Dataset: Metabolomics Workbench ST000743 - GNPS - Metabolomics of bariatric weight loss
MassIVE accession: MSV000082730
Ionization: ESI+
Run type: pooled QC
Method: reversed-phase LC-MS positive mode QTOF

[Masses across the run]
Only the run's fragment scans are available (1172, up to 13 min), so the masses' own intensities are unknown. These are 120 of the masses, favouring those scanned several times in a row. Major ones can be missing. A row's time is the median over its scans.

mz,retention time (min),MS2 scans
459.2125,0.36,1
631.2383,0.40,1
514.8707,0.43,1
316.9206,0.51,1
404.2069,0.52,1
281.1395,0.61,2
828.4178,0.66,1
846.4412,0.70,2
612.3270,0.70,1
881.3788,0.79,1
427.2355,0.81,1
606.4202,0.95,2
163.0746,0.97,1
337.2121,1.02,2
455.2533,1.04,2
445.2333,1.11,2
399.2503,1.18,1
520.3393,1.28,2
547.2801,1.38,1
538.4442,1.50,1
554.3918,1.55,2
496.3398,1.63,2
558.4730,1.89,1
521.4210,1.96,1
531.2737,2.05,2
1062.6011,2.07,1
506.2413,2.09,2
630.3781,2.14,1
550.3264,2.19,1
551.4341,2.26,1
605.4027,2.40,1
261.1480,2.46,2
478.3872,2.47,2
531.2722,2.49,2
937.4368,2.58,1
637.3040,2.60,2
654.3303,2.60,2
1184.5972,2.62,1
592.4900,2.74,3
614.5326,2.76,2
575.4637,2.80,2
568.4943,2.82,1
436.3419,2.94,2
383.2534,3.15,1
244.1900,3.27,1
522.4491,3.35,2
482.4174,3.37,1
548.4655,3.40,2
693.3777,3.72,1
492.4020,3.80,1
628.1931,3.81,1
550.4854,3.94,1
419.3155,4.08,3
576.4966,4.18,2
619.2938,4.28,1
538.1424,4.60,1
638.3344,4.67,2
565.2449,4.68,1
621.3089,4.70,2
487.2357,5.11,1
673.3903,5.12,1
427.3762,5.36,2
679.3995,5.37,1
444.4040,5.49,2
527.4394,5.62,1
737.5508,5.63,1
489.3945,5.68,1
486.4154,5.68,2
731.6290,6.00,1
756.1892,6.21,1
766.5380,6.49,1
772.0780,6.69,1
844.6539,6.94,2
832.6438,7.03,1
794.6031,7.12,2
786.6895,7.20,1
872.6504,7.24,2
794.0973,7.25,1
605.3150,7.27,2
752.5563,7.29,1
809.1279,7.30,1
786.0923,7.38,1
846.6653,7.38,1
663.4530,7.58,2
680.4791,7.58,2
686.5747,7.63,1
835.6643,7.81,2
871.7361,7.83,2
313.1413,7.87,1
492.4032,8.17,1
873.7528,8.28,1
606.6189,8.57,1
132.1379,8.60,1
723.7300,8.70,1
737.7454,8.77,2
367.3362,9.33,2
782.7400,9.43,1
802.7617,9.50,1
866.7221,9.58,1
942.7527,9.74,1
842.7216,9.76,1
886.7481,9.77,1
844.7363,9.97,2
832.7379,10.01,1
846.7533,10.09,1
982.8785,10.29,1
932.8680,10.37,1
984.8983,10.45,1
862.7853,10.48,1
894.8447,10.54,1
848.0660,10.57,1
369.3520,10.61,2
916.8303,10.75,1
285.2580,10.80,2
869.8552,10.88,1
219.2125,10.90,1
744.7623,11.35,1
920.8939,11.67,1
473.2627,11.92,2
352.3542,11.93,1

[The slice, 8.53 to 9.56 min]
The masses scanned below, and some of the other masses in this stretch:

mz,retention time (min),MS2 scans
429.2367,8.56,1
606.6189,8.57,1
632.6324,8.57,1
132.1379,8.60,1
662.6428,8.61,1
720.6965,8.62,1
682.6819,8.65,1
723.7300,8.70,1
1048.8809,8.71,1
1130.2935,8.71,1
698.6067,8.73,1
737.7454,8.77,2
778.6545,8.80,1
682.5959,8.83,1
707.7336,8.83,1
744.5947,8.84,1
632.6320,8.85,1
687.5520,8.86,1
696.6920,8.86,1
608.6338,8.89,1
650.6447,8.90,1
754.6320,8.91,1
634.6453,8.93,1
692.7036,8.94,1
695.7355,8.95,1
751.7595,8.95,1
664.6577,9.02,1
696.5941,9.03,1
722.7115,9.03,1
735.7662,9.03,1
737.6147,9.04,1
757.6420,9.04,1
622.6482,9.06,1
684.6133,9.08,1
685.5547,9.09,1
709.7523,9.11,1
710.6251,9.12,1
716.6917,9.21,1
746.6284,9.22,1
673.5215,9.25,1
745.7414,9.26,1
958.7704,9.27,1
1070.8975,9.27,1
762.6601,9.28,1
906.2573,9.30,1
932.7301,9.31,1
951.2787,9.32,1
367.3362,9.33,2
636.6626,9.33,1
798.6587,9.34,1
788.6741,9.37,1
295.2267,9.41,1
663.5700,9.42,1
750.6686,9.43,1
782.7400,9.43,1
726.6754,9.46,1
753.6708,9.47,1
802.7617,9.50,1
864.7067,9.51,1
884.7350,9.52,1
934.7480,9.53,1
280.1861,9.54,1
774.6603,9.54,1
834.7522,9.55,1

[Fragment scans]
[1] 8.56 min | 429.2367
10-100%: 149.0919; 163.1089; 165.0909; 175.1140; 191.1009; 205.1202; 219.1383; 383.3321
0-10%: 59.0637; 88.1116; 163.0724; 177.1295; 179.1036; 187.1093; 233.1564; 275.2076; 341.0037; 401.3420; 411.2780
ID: Low-mass fragments fit 149.0919 C5H13N2O3+, 88.1116 C5H14N+. No confident formula. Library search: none.

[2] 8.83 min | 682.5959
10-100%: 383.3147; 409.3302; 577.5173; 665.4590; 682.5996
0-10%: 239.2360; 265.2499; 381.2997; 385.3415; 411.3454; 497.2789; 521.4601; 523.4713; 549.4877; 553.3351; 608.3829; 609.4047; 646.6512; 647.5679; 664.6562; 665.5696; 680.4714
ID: Level 3: TG 38:1 | C41H76O6 | [M+NH4]+.
Peak formulas, by exact mass: 383.3147 C23H43O4+; 409.3302 C25H45O4+; 411.3454 C25H47O4+; 549.4877 C35H65O4+; 577.5173 C37H69O4+; 682.5996 precursor

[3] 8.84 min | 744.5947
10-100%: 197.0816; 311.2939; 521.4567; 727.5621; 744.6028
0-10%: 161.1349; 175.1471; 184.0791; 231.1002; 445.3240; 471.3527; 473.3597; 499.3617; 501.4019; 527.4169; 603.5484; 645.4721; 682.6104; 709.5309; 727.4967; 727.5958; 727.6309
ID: Candidate ion formulas, none certain: C42H82NO9+ 0.19. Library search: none.

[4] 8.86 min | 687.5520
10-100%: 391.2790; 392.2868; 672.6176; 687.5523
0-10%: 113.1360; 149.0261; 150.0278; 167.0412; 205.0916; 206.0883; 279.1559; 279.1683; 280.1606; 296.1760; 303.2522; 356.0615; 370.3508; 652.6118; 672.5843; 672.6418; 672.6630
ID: Comes out with scan 2, and together they fit one molecule, C41H76O6, as [M+NH4]+ there and [M+Na]+ here. That would make the ion C41H76NaO6+.

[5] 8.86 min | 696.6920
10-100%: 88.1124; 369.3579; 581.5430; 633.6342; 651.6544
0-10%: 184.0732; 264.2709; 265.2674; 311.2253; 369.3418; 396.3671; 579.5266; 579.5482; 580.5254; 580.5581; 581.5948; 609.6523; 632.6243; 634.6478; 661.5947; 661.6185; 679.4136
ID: Likely inorganic or metal-containing ion. (p = 0.80)

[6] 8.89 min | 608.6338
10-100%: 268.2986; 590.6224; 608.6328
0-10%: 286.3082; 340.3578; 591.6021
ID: Likely formula C40H81NO2 ([M+H]+, ion C40H82NO2+). (p = 1.00).
Peak formulas, by exact mass: 268.2986 C18H38N+; 340.3578 C22H46NO+; 590.6224 C40H80NO+ (loss of H2O); 608.6328 precursor

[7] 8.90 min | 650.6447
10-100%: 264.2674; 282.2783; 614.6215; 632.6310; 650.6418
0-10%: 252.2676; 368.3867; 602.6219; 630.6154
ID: Cer 18:1;O2/24:0, C42H83NO3, [M+H]+; ceramide by its class-specific fragments. Double-bond positions are not determined.
Peak formulas, by exact mass: 252.2676 C17H34N+; 264.2674 C18H34N+; 282.2783 C18H36NO+; 602.6219 C41H80NO+ (loss of CH4O2); 614.6215 C42H80NO+ (loss of 2 H2O); 632.6310 C42H82NO2+ (loss of H2O); 650.6418 precursor

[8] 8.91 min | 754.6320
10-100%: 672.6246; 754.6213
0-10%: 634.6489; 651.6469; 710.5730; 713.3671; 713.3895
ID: Candidate ion formulas, none certain: C48H84NO5+ 0.47. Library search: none.

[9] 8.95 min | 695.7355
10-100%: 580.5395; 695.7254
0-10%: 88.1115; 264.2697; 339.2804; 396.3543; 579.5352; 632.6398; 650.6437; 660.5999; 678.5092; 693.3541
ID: Likely inorganic or metal-containing ion. (p = 0.80)

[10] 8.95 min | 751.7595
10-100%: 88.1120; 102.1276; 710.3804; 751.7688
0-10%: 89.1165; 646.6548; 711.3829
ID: Low-mass fragments fit 102.1276 C6H16N+, 88.1120 C5H14N+. No confident formula. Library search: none.

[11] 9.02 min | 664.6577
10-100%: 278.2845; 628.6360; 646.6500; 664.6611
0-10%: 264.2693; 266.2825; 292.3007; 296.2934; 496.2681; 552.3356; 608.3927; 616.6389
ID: Likely formula C43H85NO3 ([M+H]+, ion C43H86NO3+). (p = 0.99).
Peak formulas, by exact mass: 264.2693 C18H34N+; 278.2845 C19H36N+; 296.2934 C19H38NO+; 628.6360 C43H82NO+ (loss of 2 H2O); 646.6500 C43H84NO2+ (loss of H2O); 664.6611 precursor

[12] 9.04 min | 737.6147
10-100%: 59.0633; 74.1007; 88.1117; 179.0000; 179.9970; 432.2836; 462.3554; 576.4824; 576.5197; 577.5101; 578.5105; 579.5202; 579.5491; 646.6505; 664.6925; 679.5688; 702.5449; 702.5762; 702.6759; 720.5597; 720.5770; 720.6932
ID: Mass differences fit H2O + NH3 to 702.5762. Low-mass fragments fit 88.1117 C5H14N+. No confident formula. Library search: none.

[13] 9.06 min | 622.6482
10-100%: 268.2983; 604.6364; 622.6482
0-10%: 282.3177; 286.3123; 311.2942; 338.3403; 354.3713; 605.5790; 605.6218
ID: Likely formula C41H83NO2 ([M+H]+, ion C41H84NO2+). (p = 0.98). Likely class: Fatty Acyls.
Candidates for C41H83NO2 [M+H]+, with the chance of each: CCCCCCCCCCCCCCCCCCCCCCC(=O)NC(C)C(O)CCCCCCCCCCCCCCC (in silico): 0.19; none of these: 0.81
Peak formulas, by exact mass: 268.2983 C18H38N+; 338.3403 C22H44NO+; 354.3713 C23H48NO+; 604.6364 C41H82NO+ (loss of H2O); 605.6218 C41H81O2+ (loss of NH3); 622.6482 precursor

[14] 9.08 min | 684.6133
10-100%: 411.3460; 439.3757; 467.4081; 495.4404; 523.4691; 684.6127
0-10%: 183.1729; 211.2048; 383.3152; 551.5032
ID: [M+NH4]+ of TG 38:0, C41H78O6 (rule-based lipid annotation).
Peak formulas, by exact mass: 383.3152 C23H43O4+; 411.3460 C25H47O4+; 439.3757 C27H51O4+; 467.4081 C29H55O4+; 495.4404 C31H59O4+; 523.4691 C33H63O4+; 551.5032 C35H67O4+; 684.6127 precursor

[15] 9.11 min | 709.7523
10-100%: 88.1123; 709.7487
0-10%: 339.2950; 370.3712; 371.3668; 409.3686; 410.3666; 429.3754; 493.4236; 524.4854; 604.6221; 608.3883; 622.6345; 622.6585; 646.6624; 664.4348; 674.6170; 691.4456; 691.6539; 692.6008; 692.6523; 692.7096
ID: Low-mass fragments fit 88.1123 C5H14N+. No confident formula. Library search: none.

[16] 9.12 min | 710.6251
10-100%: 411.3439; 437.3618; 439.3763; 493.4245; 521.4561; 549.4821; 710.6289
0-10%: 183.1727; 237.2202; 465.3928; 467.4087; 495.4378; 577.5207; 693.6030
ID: Lipid: TG 40:1 (C43H80O6, [M+NH4]+).
Peak formulas, by exact mass: 411.3439 C25H47O4+; 437.3618 C27H49O4+; 439.3763 C27H51O4+; 465.3928 C29H53O4+; 467.4087 C29H55O4+; 493.4245 C31H57O4+; 521.4561 C33H61O4+; 710.6289 precursor

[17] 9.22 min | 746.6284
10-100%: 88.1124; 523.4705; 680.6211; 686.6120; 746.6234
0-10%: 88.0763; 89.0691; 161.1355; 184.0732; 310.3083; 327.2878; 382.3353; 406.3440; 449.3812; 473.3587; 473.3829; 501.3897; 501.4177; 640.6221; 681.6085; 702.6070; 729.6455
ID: Low-mass fragments fit 88.1124 C5H14N+, 88.0763 C4H10NO+. No confident formula. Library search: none.

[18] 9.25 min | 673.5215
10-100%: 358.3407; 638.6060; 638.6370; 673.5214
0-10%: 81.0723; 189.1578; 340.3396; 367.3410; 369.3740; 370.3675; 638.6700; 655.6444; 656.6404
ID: Likely inorganic or metal-containing ion. (p = 0.80)

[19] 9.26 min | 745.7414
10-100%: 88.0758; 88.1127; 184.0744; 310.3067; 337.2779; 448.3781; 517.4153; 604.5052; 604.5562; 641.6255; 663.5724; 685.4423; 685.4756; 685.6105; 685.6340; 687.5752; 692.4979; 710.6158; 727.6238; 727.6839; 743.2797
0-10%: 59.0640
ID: Low-mass fragments fit 88.1127 C5H14N+, 88.0758 C4H10NO+. No confident formula. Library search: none.

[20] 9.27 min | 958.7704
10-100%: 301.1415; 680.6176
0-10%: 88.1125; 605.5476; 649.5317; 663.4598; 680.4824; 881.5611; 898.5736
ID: Best ion formula, uncertain: C56H105NNaO9+. This ion alone may not settle the call. (p = 0.77)

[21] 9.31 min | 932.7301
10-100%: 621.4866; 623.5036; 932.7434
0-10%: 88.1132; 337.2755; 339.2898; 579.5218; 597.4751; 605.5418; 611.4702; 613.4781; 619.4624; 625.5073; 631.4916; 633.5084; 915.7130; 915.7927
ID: Best ion formula, uncertain: C59H98NO7+. (p = 0.59).
Peak formulas, by exact mass: 339.2898 C21H39O3+; 611.4702 C42H61NO2+•; 613.4781 C39H65O5+; 621.4866 C41H65O4+; 623.5036 C41H67O4+; 631.4916 C39H67O6+; 633.5084 C39H69O6+

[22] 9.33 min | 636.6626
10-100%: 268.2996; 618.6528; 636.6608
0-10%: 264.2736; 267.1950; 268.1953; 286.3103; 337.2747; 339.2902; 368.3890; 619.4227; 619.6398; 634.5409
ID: [M+H]+ of C42H85NO2; a weak lead is N-[(2S,3R)-3-hydroxyoctadecan-2-yl]tetracosanamide, CCCCCCCCCCCCCCCCCCCCCCCC(=O)NC(C)C(O)CCCCCCCCCCCCCCC or something close to it. (p = 0.52).
Peak formulas, by exact mass: 268.2996 C18H38N+; 286.3103 C18H40NO+; 368.3890 C24H50NO+; 618.6528 C42H84NO+ (loss of H2O); 619.6398 C42H83O2+ (loss of NH3); 636.6608 precursor

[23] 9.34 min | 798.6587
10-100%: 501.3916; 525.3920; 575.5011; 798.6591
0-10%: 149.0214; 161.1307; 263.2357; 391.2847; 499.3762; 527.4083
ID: Best ion formula, uncertain: C50H88NO6+.
Peak formulas, by exact mass: 391.2847 C24H39O4+; 501.3916 C32H53O4+; 525.3920 C34H53O4+; 527.4083 C34H55O4+; 575.5011 C37H67O4+; 798.6591 precursor

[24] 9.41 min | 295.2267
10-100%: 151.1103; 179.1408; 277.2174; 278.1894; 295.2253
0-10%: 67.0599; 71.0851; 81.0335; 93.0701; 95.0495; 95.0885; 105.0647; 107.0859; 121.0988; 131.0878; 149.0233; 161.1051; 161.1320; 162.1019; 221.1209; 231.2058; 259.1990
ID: Ion formula C18H31O3+; adduct and structure open. A better scan would help confirm this.

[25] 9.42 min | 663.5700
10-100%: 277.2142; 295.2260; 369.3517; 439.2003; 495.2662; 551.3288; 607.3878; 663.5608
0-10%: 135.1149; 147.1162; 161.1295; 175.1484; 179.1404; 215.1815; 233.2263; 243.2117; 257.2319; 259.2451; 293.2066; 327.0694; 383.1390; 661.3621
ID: Likely formula C45H74O3 ([M+H]+, ion C45H75O3+).

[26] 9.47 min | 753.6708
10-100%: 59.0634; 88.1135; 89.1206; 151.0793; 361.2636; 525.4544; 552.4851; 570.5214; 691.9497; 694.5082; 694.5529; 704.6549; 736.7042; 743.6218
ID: Ion formula C45H89N2O6+; adduct and structure open. This ion alone may not settle the call.

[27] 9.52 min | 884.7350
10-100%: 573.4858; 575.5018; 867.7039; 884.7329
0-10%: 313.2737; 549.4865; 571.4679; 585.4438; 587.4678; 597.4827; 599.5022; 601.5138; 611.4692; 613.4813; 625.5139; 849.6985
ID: Best ion formula, uncertain: C55H98NO7+.
Peak formulas, by exact mass: 573.4858 C37H65O4+; 575.5018 C37H67O4+; 611.4692 C39H63O5+; 867.7039 C55H95O7+ (loss of NH3); 884.7329 precursor

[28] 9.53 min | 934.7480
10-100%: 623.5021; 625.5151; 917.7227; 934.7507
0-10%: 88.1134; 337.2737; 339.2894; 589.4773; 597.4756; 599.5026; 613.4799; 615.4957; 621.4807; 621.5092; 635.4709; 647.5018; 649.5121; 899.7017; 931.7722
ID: Likely formula C59H96O7 ([M+NH4]+, ion C59H100NO7+). (p = 0.89). Likely class: Glycerolipids.
Peak formulas, by exact mass: 339.2894 C21H39O3+; 613.4799 C39H65O5+; 615.4957 C39H67O5+; 623.5021 C41H67O4+; 625.5151 C41H69O4+; 917.7227 C59H97O7+ (loss of NH3); 934.7507 precursor

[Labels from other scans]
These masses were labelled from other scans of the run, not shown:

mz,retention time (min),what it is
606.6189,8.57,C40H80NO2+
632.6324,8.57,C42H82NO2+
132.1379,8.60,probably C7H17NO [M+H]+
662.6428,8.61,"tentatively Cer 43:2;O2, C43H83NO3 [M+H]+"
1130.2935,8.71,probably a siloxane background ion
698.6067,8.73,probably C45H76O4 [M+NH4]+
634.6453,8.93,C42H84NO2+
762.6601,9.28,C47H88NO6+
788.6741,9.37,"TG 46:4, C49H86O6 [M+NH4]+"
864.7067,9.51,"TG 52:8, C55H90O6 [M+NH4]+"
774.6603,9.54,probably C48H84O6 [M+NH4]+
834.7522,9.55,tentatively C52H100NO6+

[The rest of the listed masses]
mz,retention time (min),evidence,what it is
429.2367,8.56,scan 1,unlabelled
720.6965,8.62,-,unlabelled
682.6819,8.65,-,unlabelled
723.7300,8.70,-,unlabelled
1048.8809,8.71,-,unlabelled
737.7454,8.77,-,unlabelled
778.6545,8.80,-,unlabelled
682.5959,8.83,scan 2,"TG 38:1, C41H76O6 [M+NH4]+"
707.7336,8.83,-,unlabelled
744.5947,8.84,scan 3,unlabelled
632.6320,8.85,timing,probably [M+H-H2O]+ of the molecule that gives 650.6447 (Cer 18:1;O2/24:0)
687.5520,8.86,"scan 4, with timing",probably [M+Na]+ of the molecule that gives 682.5959 (TG 38:1)
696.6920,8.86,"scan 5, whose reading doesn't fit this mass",unlabelled
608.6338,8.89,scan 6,probably C40H81NO2 [M+H]+
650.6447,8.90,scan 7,"Cer 18:1;O2/24:0, C42H83NO3 [M+H]+"
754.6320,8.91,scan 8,unlabelled
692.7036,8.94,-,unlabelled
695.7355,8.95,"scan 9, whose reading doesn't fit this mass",unlabelled
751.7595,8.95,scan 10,unlabelled
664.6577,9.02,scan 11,probably C43H85NO3 [M+H]+
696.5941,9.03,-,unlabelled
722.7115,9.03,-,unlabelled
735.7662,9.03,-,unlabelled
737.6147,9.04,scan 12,unlabelled
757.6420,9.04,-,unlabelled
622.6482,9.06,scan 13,probably C41H83NO2 [M+H]+
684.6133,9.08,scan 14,"TG 38:0, C41H78O6 [M+NH4]+"
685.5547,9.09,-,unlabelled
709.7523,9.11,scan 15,unlabelled
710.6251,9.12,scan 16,"TG 40:1, C43H80O6 [M+NH4]+"
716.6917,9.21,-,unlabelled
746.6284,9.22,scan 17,unlabelled
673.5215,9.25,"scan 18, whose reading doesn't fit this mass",unlabelled
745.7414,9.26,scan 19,unlabelled
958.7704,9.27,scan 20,tentatively C56H105NNaO9+
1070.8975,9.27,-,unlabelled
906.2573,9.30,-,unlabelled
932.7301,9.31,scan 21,tentatively C59H98NO7+
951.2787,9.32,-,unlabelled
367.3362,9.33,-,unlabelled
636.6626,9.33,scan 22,"tentatively N-[(2S,3R)-3-hydroxyoctadecan-2-yl]tetracosanamide or an isomer, C42H85NO2 [M+H]+"
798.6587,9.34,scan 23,tentatively C50H88NO6+
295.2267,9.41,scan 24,probably C18H31O3+
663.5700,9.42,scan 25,probably C45H74O3 [M+H]+
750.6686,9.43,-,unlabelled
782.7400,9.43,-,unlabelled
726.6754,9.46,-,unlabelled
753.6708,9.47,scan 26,probably C45H89N2O6+
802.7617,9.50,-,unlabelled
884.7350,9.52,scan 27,tentatively C55H98NO7+
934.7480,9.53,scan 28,probably C59H96O7 [M+NH4]+
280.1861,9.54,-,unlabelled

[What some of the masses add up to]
- At 8.83 min, 2 masses probably come from one molecule, TG 38:1 (C41H76O6): 682.5959 [M+NH4]+ and 687.5520 [M+Na]+.
- At 8.90 min, 2 masses probably come from one molecule, Cer 18:1;O2/24:0 (C42H83NO3): 650.6447 [M+H]+ and 632.6320 [M+H-H2O]+.